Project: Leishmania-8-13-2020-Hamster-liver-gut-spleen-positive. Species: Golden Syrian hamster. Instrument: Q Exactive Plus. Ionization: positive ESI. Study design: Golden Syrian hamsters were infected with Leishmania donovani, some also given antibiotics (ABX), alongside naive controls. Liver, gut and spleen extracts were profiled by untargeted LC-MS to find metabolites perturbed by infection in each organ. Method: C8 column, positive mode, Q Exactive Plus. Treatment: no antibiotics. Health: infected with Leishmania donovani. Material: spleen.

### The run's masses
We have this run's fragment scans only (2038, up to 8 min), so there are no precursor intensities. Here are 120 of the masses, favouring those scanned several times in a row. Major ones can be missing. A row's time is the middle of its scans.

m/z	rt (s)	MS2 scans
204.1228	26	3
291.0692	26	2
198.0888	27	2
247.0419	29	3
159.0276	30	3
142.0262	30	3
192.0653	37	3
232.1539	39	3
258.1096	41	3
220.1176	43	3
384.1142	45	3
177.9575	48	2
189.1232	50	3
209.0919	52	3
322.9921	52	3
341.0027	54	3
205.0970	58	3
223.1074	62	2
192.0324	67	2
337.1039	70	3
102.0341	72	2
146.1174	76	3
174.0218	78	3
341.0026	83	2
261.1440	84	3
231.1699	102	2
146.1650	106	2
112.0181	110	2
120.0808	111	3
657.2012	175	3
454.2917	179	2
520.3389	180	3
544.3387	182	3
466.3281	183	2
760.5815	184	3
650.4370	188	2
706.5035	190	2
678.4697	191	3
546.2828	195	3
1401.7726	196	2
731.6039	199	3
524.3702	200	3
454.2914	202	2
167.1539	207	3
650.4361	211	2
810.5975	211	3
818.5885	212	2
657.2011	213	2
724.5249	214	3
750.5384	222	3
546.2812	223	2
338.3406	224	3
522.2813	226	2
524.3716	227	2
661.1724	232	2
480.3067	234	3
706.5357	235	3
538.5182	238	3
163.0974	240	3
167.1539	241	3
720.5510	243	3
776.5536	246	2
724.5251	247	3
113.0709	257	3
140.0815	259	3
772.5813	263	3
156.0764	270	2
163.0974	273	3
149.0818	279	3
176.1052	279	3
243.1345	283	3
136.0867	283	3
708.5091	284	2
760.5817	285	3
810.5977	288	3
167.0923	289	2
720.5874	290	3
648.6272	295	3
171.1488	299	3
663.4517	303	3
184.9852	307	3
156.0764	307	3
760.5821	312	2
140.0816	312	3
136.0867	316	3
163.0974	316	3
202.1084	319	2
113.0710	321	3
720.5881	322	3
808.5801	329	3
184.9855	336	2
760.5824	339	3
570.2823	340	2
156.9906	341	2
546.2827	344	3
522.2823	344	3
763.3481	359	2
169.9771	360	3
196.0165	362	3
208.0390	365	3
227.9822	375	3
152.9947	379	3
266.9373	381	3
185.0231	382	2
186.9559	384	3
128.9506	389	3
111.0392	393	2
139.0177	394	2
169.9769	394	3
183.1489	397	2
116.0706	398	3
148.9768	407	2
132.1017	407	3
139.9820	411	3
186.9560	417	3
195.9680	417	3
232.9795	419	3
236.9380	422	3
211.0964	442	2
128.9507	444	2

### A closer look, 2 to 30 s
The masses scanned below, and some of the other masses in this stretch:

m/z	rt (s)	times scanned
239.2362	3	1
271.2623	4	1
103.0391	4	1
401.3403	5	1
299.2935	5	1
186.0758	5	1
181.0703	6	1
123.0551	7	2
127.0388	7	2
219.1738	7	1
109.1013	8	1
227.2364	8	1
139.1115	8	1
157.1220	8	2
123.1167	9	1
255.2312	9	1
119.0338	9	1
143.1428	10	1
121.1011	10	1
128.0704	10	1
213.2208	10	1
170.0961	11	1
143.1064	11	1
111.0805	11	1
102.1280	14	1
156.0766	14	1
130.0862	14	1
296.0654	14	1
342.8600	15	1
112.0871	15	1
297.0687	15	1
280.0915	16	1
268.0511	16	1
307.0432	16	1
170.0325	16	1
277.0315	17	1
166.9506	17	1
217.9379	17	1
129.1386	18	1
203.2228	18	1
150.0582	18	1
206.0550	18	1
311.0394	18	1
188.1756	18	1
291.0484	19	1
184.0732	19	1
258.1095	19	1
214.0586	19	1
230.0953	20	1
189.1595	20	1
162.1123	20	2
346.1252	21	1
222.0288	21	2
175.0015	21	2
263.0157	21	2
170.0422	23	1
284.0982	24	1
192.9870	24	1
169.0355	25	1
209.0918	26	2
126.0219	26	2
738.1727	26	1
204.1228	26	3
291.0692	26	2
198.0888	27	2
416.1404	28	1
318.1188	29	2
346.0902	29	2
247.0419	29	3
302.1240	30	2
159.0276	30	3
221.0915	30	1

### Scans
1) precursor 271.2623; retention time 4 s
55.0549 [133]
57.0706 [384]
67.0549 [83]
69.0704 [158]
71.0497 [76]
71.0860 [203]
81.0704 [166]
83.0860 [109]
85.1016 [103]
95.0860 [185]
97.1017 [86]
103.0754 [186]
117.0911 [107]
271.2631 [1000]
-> C17H35O2+; most likely C17H34O2 as [M+H]+. No structure assigned.
Annotated peaks:
55.0549 = C4H7+
57.0706 = C4H9+
67.0549 = C5H7+
69.0704 = C5H9+
71.0497 = C4H7O+
71.0860 = C5H11+
81.0704 = C6H9+
83.0860 = C6H11+
85.1016 = C6H13+
95.0860 = C7H11+
97.1017 = C7H13+
103.0754 = C5H11O2+
117.0911 = C6H13O2+
271.2631 = precursor
Chance of each structure for C17H34O2 [M+H]+:
Methyl hexadecanoate, CCCCCCCCCCCCCCCC(=O)OC, p=37%
other, p=63%

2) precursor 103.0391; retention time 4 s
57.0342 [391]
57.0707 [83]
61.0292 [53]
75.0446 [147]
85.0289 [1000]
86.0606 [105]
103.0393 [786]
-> C4H7O3+; most likely C4H6O3 as [M+H]+. No structure assigned.
Annotated peaks:
57.0342 = C3H5O+ loss of CH2O2
61.0292 = C2H5O2+ loss of C2H2O
75.0446 = C3H7O2+ loss of CO
85.0289 = C4H5O2+ loss of H2O
103.0393 = precursor
Chance of each structure for C4H6O3 [M+H]+:
2-Oxobutyric acid, CCC(=O)C(=O)O, p=12%
3-hydroxy-2-methoxyprop-2-enal, COC(C=O)=CO, p=10%
Methyl pyruvate, COC(=O)C(C)=O, p=5%
Acetoacetic acid, CC(=O)CC(=O)O, p=4%
other, p=69%

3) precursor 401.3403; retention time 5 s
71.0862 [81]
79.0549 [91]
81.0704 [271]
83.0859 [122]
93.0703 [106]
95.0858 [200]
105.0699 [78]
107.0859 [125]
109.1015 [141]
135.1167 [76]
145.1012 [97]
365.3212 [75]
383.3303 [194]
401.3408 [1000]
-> The ion is C27H45O2+.
Annotated peaks:
71.0862 = C5H11+
79.0549 = C6H7+
81.0704 = C6H9+
83.0859 = C6H11+
93.0703 = C7H9+
95.0858 = C7H11+
105.0699 = C8H9+
107.0859 = C8H11+
109.1015 = C8H13+
135.1167 = C10H15+
145.1012 = C11H13+
365.3212 = C27H41+ loss of 2 H2O
383.3303 = C27H43O+ loss of H2O
401.3408 = precursor

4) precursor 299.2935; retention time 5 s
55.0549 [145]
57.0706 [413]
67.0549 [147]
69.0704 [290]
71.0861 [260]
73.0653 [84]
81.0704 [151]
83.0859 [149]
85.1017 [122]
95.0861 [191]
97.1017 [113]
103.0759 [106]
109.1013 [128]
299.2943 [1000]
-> C19H39O2+; most likely C19H38O2 as [M+H]+. No structure assigned. Likely class: Fatty Acyls.
Annotated peaks:
55.0549 = C4H7+
57.0706 = C4H9+
67.0549 = C5H7+
69.0704 = C5H9+
71.0861 = C5H11+
73.0653 = C4H9O+
81.0704 = C6H9+
83.0859 = C6H11+
85.1017 = C6H13+
95.0861 = C7H11+
97.1017 = C7H13+
103.0759 = C5H11O2+
109.1013 = C8H13+
299.2943 = precursor

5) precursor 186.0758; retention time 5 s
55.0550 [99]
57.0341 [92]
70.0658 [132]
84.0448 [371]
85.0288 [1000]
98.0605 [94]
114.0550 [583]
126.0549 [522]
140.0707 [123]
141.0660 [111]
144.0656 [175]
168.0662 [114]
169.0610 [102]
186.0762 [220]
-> The ion is C8H12NO4+.
Annotated peaks:
55.0550 = C4H7+
57.0341 = C3H5O+
70.0658 = C4H8N+
84.0448 = C4H6NO+
85.0288 = C4H5O2+
98.0605 = C5H8NO+ loss of C3H4O3
114.0550 = C5H8NO2+ loss of C3H4O2
126.0549 = C6H8NO2+ loss of C2H4O2
140.0707 = C7H10NO2+ loss of CH2O2
144.0656 = C6H10NO3+ loss of C2H2O
168.0662 = C8H10NO3+ loss of H2O
186.0762 = precursor

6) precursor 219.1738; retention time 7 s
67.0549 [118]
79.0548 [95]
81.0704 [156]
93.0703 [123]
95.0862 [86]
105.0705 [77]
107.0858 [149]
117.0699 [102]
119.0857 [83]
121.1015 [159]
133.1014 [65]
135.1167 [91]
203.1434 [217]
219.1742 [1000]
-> Formula only (level 4): ion C15H23O+; adduct uncertain.
Annotated peaks:
67.0549 = C5H7+
79.0548 = C6H7+
81.0704 = C6H9+
93.0703 = C7H9+
95.0862 = C7H11+
105.0705 = C8H9+
107.0858 = C8H11+
117.0699 = C9H9+
119.0857 = C9H11+
121.1015 = C9H13+ loss of C6H10O
133.1014 = C10H13+ loss of C5H10O
135.1167 = C10H15+ loss of C5H8O
203.1434 = C14H19O+ loss of CH4
219.1742 = precursor

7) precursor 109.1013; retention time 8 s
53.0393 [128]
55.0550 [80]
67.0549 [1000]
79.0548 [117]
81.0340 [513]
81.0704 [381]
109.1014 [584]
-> The ion is C8H13+. Possibly formed in the source.
Annotated peaks:
53.0393 = C4H5+ loss of C4H8
55.0550 = C4H7+ loss of C4H6
67.0549 = C5H7+ loss of C3H6
79.0548 = C6H7+ loss of C2H6
81.0704 = C6H9+ loss of C2H4
109.1014 = precursor

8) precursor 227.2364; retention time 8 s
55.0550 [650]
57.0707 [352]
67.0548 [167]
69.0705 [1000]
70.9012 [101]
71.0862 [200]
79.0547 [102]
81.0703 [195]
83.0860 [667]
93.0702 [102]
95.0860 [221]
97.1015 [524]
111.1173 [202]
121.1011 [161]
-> C15H31O+; most likely C15H30O as [M+H]+. No structure assigned.
Annotated peaks:
55.0550 = C4H7+
57.0707 = C4H9+
67.0548 = C5H7+
69.0705 = C5H9+
71.0862 = C5H11+
81.0703 = C6H9+
83.0860 = C6H11+
95.0860 = C7H11+
97.1015 = C7H13+
111.1173 = C8H15+

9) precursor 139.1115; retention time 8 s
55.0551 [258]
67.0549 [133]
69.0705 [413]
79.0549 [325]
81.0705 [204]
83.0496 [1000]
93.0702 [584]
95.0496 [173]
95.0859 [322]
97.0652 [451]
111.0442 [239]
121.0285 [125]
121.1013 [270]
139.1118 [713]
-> The ion is C9H15O+.
Annotated peaks:
55.0551 = C4H7+ loss of C5H8O
67.0549 = C5H7+ loss of C4H8O
69.0705 = C5H9+ loss of C4H6O
79.0549 = C6H7+ loss of C3H8O
81.0705 = C6H9+ loss of C3H6O
83.0496 = C5H7O+ loss of C4H8
93.0702 = C7H9+ loss of C2H6O
95.0496 = C6H7O+ loss of C3H8
95.0859 = C7H11+ loss of C2H4O
97.0652 = C6H9O+ loss of C3H6
121.1013 = C9H13+ loss of H2O
139.1118 = precursor

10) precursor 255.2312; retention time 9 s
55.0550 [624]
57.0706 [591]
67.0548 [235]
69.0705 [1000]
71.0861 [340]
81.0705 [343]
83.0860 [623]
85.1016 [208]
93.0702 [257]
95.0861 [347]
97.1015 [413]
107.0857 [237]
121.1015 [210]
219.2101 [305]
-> The ion is C16H31O2+.
Annotated peaks:
55.0550 = C4H7+
57.0706 = C4H9+
67.0548 = C5H7+
69.0705 = C5H9+
71.0861 = C5H11+
81.0705 = C6H9+
83.0860 = C6H11+
85.1016 = C6H13+
93.0702 = C7H9+
95.0861 = C7H11+
97.1015 = C7H13+
107.0857 = C8H11+
121.1015 = C9H13+
219.2101 = C16H27+ loss of 2 H2O

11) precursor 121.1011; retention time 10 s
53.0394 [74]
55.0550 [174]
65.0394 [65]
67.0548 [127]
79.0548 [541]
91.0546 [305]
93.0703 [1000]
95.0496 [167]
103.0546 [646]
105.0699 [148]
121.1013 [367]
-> The ion is C9H13+.
Annotated peaks:
53.0394 = C4H5+ loss of C5H8
55.0550 = C4H7+ loss of C5H6
65.0394 = C5H5+ loss of C4H8
67.0548 = C5H7+ loss of C4H6
79.0548 = C6H7+ loss of C3H6
91.0546 = C7H7+ loss of C2H6
93.0703 = C7H9+ loss of C2H4
105.0699 = C8H9+ loss of CH4
121.1013 = precursor

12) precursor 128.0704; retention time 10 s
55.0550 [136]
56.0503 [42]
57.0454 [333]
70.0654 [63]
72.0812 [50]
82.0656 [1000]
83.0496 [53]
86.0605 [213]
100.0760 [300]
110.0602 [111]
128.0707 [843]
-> The ion is C6H10NO2+.
Annotated peaks:
55.0550 = C4H7+ loss of C2H3NO2
56.0503 = C3H6N+ loss of C3H4O2
70.0654 = C4H8N+ loss of C2H2O2
72.0812 = C4H10N+ loss of C2O2
82.0656 = C5H8N+ loss of CH2O2
83.0496 = C5H7O+ loss of CH3NO
86.0605 = C4H8NO+ loss of C2H2O
100.0760 = C5H10NO+ loss of CO
110.0602 = C6H8NO+ loss of H2O
128.0707 = precursor

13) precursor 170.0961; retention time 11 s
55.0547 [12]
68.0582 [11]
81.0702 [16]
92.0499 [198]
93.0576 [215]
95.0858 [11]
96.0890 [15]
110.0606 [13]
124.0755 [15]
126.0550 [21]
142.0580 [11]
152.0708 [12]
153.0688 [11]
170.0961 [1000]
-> The ion is C12H12N+.
Annotated peaks:
55.0547 = C4H7+
81.0702 = C6H9+ loss of C6H3N
92.0499 = C6H6N+ loss of C6H6
93.0576 = C6H7N+•
170.0961 = precursor

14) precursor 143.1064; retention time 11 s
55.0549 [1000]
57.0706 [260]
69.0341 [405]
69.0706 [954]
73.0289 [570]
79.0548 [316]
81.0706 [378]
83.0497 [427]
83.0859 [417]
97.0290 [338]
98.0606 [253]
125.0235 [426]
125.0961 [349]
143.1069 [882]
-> C8H15O2+; most likely C8H14O2 as [M+H]+. No structure assigned.
Annotated peaks:
55.0549 = C4H7+ loss of C4H8O2
57.0706 = C4H9+ loss of C4H6O2
69.0341 = C4H5O+ loss of C4H10O
69.0706 = C5H9+ loss of C3H6O2
73.0289 = C3H5O2+ loss of C5H10
79.0548 = C6H7+
81.0706 = C6H9+ loss of C2H6O2
83.0497 = C5H7O+ loss of C3H8O
83.0859 = C6H11+ loss of C2H4O2
125.0961 = C8H13O+ loss of H2O
143.1069 = precursor

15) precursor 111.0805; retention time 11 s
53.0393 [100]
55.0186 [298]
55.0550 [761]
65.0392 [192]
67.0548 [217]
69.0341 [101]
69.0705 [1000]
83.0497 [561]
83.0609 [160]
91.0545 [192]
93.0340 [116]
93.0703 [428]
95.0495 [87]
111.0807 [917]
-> The ion is C7H11O+.
Annotated peaks:
53.0393 = C4H5+ loss of C3H6O
55.0186 = C3H3O+ loss of C4H8
55.0550 = C4H7+ loss of C3H4O
65.0392 = C5H5+ loss of C2H6O
67.0548 = C5H7+ loss of C2H4O
69.0341 = C4H5O+ loss of C3H6
69.0705 = C5H9+ loss of C2H2O
83.0497 = C5H7O+ loss of C2H4
93.0703 = C7H9+ loss of H2O
95.0495 = C6H7O+ loss of CH4
111.0807 = precursor

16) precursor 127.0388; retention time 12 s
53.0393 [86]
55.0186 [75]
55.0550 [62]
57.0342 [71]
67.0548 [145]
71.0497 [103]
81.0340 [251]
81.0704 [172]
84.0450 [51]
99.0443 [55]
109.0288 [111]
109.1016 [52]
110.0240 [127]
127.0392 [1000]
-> The ion is C6H7O3+.
Annotated peaks:
53.0393 = C4H5+ loss of C2H2O3
55.0186 = C3H3O+ loss of C3H4O2
55.0550 = C4H7+ loss of C2O3
57.0342 = C3H5O+ loss of C3H2O2
71.0497 = C4H7O+ loss of C2O2
81.0340 = C5H5O+ loss of CH2O2
99.0443 = C5H7O2+ loss of CO
109.0288 = C6H5O2+ loss of H2O
127.0392 = precursor

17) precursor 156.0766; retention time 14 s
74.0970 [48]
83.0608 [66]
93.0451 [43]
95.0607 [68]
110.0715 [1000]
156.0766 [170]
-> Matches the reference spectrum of histidine. Formula C6H9N3O2, ion [M+H]+, structure NC(Cc1cnc[nH]1)C(=O)O.
Annotated peaks:
83.0608 = C4H7N2+ (piece *Cc1cnc[nH]1)
93.0451 = C5H5N2+ loss of CH5NO2
95.0607 = C5H7N2+ loss of CH3NO2
110.0715 = C5H8N3+ histidine immonium
156.0766 = precursor

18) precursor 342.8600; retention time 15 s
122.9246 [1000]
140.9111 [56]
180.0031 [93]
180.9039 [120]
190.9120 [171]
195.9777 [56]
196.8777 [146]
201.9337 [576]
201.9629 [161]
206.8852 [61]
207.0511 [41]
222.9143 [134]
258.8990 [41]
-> Reads as inorganic or metal-containing ion.

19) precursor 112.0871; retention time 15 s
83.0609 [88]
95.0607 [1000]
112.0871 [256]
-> [M+H]+ of C5H9N3: Histamine, NCCc1c[nH]cn1. Likely class: Organonitrogen compounds.
Annotated peaks:
83.0609 = C4H7N2+ loss of CH3N
95.0607 = C5H7N2+ loss of NH3
112.0871 = precursor
Chance of each structure for C5H9N3 [M+H]+:
Histamine, NCCc1c[nH]cn1, p=97%
other, p=3%

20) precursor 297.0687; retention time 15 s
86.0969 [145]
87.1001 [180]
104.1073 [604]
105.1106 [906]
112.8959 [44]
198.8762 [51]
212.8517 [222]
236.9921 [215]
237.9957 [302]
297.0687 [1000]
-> Tentative composition C8H20KNO6P+. What was isolated is the M+1 isotope of that ion.

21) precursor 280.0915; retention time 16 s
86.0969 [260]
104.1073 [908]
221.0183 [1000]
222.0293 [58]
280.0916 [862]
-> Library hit: Glycero-3-phosphocholine; C8H20NO6P; [M+Na]+; C[N+](C)(C)CCOP(=O)([O-])OCC(O)CO.
Annotated peaks:
86.0969 = C5H12N+
104.1073 = C5H14NO+ choline
221.0183 = C5H11NaO6P+ (piece *CCOP(=O)([O-])OCC(O)CO)
280.0916 = precursor

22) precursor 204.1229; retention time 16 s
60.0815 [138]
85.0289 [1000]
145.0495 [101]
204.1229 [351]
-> The ion is C9H18NO4+.
Annotated peaks:
60.0815 = C3H10N+
85.0289 = C4H5O2+
145.0495 = C6H9O4+ loss of C3H9N
204.1229 = precursor

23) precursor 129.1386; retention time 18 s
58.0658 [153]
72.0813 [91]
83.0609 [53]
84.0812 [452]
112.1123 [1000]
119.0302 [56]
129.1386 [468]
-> The ion is C7H17N2+. Likely class: Organonitrogen compounds. Possibly formed in the source.
Annotated peaks:
58.0658 = C3H8N+ loss of C4H9N
72.0813 = C4H10N+ loss of C3H7N
84.0812 = C5H10N+ loss of C2H7N
112.1123 = C7H14N+ loss of NH3
129.1386 = precursor

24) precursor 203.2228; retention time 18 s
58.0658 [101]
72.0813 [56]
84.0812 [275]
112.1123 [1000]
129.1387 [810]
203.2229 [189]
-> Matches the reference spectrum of Spermine. Formula C10H26N4, ion [M+H]+, structure NCCCNCCCCNCCCN.
Annotated peaks:
58.0658 = C3H8N+
72.0813 = C4H10N+
84.0812 = C5H10N+
129.1387 = C7H17N2+ (piece *CCCCNCCCN)
203.2229 = precursor

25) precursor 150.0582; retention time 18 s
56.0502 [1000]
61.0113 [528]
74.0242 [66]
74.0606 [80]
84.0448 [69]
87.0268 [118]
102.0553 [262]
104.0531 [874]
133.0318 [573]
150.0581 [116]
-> Methionine, C5H11NO2S, [M+H]+, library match (level 2). SMILES CSCCC(N)C(=O)O.
Annotated peaks:
56.0502 = C3H6N+ loss of C2H6O2S
61.0113 = C2H5S+ loss of C3H7NO2
74.0242 = C2H4NO2+ loss of C3H8S
74.0606 = C3H8NO+ loss of C2H4OS
84.0448 = C4H6NO+
87.0268 = C4H7S+ loss of CH5NO2
102.0553 = C4H8NO2+ loss of CH4S
104.0531 = C4H10NS+ loss of CH2O2
133.0318 = C5H9O2S+ loss of NH3
150.0581 = precursor

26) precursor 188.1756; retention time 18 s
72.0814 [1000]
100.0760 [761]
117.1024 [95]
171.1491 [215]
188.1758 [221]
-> Putatively N1-Acetylspermidine (C9H21N3O, [M+H]+): CC(=O)NCCCNCCCCN.
Annotated peaks:
72.0814 = C4H10N+ (piece *CCCCN)
100.0760 = C5H10NO+ (piece *CCCNC(C)=O)
117.1024 = C5H13N2O+ (piece *NCCCNC(C)=O)
171.1491 = C9H19N2O+ loss of NH3
188.1758 = precursor

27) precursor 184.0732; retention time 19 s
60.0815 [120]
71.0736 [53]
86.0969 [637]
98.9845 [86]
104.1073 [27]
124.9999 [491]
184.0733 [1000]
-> Putatively Phosphocholine (C5H15NO4P, [M]+): C[N+](C)(C)CCOP(=O)(O)O.
Annotated peaks:
60.0815 = C3H10N+ protonated trimethylamine
86.0969 = C5H12N+ loss of H3PO4
98.9845 = H4O4P+ loss of C5H11N
104.1073 = C5H14NO+ choline
124.9999 = C2H6O4P+ loss of C3H9N
184.0733 = precursor

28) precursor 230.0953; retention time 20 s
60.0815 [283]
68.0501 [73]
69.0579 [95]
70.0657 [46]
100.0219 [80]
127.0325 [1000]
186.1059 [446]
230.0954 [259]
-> Putatively Ergothioneine (C9H15N3O2S, [M+H]+): C[N+](C)(C)C(Cc1c[nH]c(=S)[nH]1)C(=O)[O-].
Annotated peaks:
60.0815 = C3H10N+ protonated trimethylamine
68.0501 = C4H6N+
100.0219 = C4H6NS+
127.0325 = C5H7N2S+
186.1059 = C8H16N3S+ loss of CO2
230.0954 = precursor

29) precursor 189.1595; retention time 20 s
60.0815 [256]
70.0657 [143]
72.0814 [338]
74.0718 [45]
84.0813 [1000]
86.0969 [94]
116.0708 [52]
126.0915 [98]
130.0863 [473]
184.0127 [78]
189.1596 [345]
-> The ion is C9H21N2O2+. Likely class: Carboxylic acids and derivatives.
Annotated peaks:
60.0815 = C3H10N+
70.0657 = C4H8N+
72.0814 = C4H10N+
84.0813 = C5H10N+
86.0969 = C5H12N+
116.0708 = C5H10NO2+ loss of C4H11N
126.0915 = C7H12NO+
130.0863 = C6H12NO2+ loss of C3H9N
189.1596 = precursor

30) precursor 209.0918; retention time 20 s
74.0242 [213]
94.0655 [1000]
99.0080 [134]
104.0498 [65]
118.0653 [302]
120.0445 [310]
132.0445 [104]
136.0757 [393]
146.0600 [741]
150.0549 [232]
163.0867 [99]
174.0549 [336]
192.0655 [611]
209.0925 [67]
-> C10H12N2O3, seen as [M+H]+. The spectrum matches Kynurenine, c1cccc(N)c1C(=O)CC(N)C(=O)O (MSI level 2).
Annotated peaks:
74.0242 = C2H4NO2+
94.0655 = C6H8N+ (piece *c1ccccc1N)
99.0080 = C4H3O3+
104.0498 = C7H6N+
118.0653 = C8H8N+ loss of C2H5NO3
120.0445 = C7H6NO+ (piece *C(=O)c1ccccc1N)
132.0445 = C8H6NO+ loss of C2H7NO2
136.0757 = C8H10NO+ (piece *CC(=O)c1ccccc1N)
146.0600 = C9H8NO+ loss of CH5NO2
150.0549 = C8H8NO2+ loss of C2H5NO
163.0867 = C9H11N2O+ loss of CH2O2
174.0549 = C10H8NO2+ loss of H2O + NH3
192.0655 = C10H10NO3+ loss of NH3
209.0925 = precursor

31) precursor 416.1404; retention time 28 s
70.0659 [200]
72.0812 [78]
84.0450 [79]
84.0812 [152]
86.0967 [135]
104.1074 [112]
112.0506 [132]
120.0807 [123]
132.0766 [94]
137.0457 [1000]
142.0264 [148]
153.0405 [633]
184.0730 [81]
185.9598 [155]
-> Candidate ion formulas, none certain: C15H22N5O9+ 0.25. Fragments with one fitting formula: 120.0807 C8H10N+, 112.0506 C4H6N3O+, 104.1074 C5H14NO+, 86.0967 C5H12N+, 84.0812 C5H10N+, 84.0450 C4H6NO+, 72.0812 C4H10N+, 70.0659 C4H8N+. Possible markers: 84.0812 (lysine or pipecolate immonium), 70.0659 (proline immonium).

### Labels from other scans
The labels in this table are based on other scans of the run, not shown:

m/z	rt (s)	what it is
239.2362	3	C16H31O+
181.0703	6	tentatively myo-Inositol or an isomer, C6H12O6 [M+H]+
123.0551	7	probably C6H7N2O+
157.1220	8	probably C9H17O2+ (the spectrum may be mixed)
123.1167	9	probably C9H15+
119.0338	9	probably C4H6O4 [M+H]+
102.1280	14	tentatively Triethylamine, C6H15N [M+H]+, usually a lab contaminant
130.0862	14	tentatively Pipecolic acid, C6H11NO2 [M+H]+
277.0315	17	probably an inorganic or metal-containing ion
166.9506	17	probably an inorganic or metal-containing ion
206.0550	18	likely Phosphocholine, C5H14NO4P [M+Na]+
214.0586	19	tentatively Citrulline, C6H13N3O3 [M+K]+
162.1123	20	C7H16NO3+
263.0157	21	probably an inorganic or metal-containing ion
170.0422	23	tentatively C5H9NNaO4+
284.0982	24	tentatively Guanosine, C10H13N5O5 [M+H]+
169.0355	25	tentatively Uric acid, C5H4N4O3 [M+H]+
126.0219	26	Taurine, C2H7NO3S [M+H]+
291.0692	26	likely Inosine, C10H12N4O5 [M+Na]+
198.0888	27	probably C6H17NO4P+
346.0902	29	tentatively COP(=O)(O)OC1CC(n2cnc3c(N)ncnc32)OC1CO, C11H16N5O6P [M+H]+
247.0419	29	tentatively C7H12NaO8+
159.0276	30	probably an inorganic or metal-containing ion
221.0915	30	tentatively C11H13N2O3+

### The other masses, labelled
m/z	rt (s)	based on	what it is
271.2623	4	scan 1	probably C17H34O2 [M+H]+
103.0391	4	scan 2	probably C4H6O3 [M+H]+
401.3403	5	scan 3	C27H45O2+
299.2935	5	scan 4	probably C19H38O2 [M+H]+
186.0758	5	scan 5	C8H12NO4+
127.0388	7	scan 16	C6H7O3+
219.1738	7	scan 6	C15H23O+
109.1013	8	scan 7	C8H13+
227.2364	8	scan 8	probably C15H30O [M+H]+
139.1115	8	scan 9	C9H15O+
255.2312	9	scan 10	C16H31O2+
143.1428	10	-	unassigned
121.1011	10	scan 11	C9H13+
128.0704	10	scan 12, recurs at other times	C6H10NO2+ (perhaps background, or a peak's tail)
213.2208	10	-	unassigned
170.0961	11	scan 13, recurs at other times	C12H12N+ (perhaps background, or a peak's tail)
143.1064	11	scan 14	probably C8H14O2 [M+H]+
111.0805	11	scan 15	C7H11O+
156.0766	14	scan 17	putatively histidine, C6H9N3O2 [M+H]+
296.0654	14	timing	probably [M+K]+ of the molecule that gives 280.0915 (putatively Glycero-3-phosphocholine)
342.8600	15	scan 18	probably an inorganic or metal-containing ion
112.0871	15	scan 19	Histamine, C5H9N3 [M+H]+
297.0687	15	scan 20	perhaps an isotope peak of C8H20KNO6P+
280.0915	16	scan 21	putatively Glycero-3-phosphocholine, C8H20NO6P [M+Na]+
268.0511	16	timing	probably [M+K]+ of the molecule that gives 230.0953 (putatively Ergothioneine)
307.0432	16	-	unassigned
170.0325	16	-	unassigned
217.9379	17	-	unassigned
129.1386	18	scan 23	C7H17N2+
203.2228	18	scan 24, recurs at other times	putatively Spermine, C10H26N4 [M+H]+ (perhaps background, or a peak's tail)
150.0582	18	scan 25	putatively Methionine, C5H11NO2S [M+H]+
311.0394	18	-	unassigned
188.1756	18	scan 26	putatively N1-Acetylspermidine, C9H21N3O [M+H]+
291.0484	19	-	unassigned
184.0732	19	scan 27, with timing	putatively Phosphocholine, C5H15NO4P [M]+, though it may just be [M+H]+ of the molecule that gives 206.0550 (likely Phosphocholine)
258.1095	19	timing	probably [M+H]+ of the molecule that gives 280.0915 (putatively Glycero-3-phosphocholine)
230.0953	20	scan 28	putatively Ergothioneine, C9H15N3O2S [M+H]+
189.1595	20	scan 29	C9H21N2O2+
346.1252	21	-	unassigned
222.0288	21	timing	probably [M+K]+ of the molecule that gives 206.0550 (likely Phosphocholine)
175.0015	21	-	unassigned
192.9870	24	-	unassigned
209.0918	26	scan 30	putatively Kynurenine, C10H12N2O3 [M+H]+
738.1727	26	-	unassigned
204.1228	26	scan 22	C9H18NO4+
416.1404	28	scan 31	unassigned
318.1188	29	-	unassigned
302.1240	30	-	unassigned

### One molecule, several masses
- At 16 s, 3 masses probably come from one molecule, putatively Glycero-3-phosphocholine (C8H20NO6P): 280.0915 [M+Na]+, 258.1095 [M+H]+ and 296.0654 [M+K]+.
- At 18 s, 2 masses probably come from one molecule, likely Phosphocholine (C5H14NO4P): 206.0550 [M+Na]+ and 222.0288 [M+K]+.
- At 20 s, 2 masses probably come from one molecule, putatively Ergothioneine (C9H15N3O2S): 230.0953 [M+H]+ and 268.0511 [M+K]+.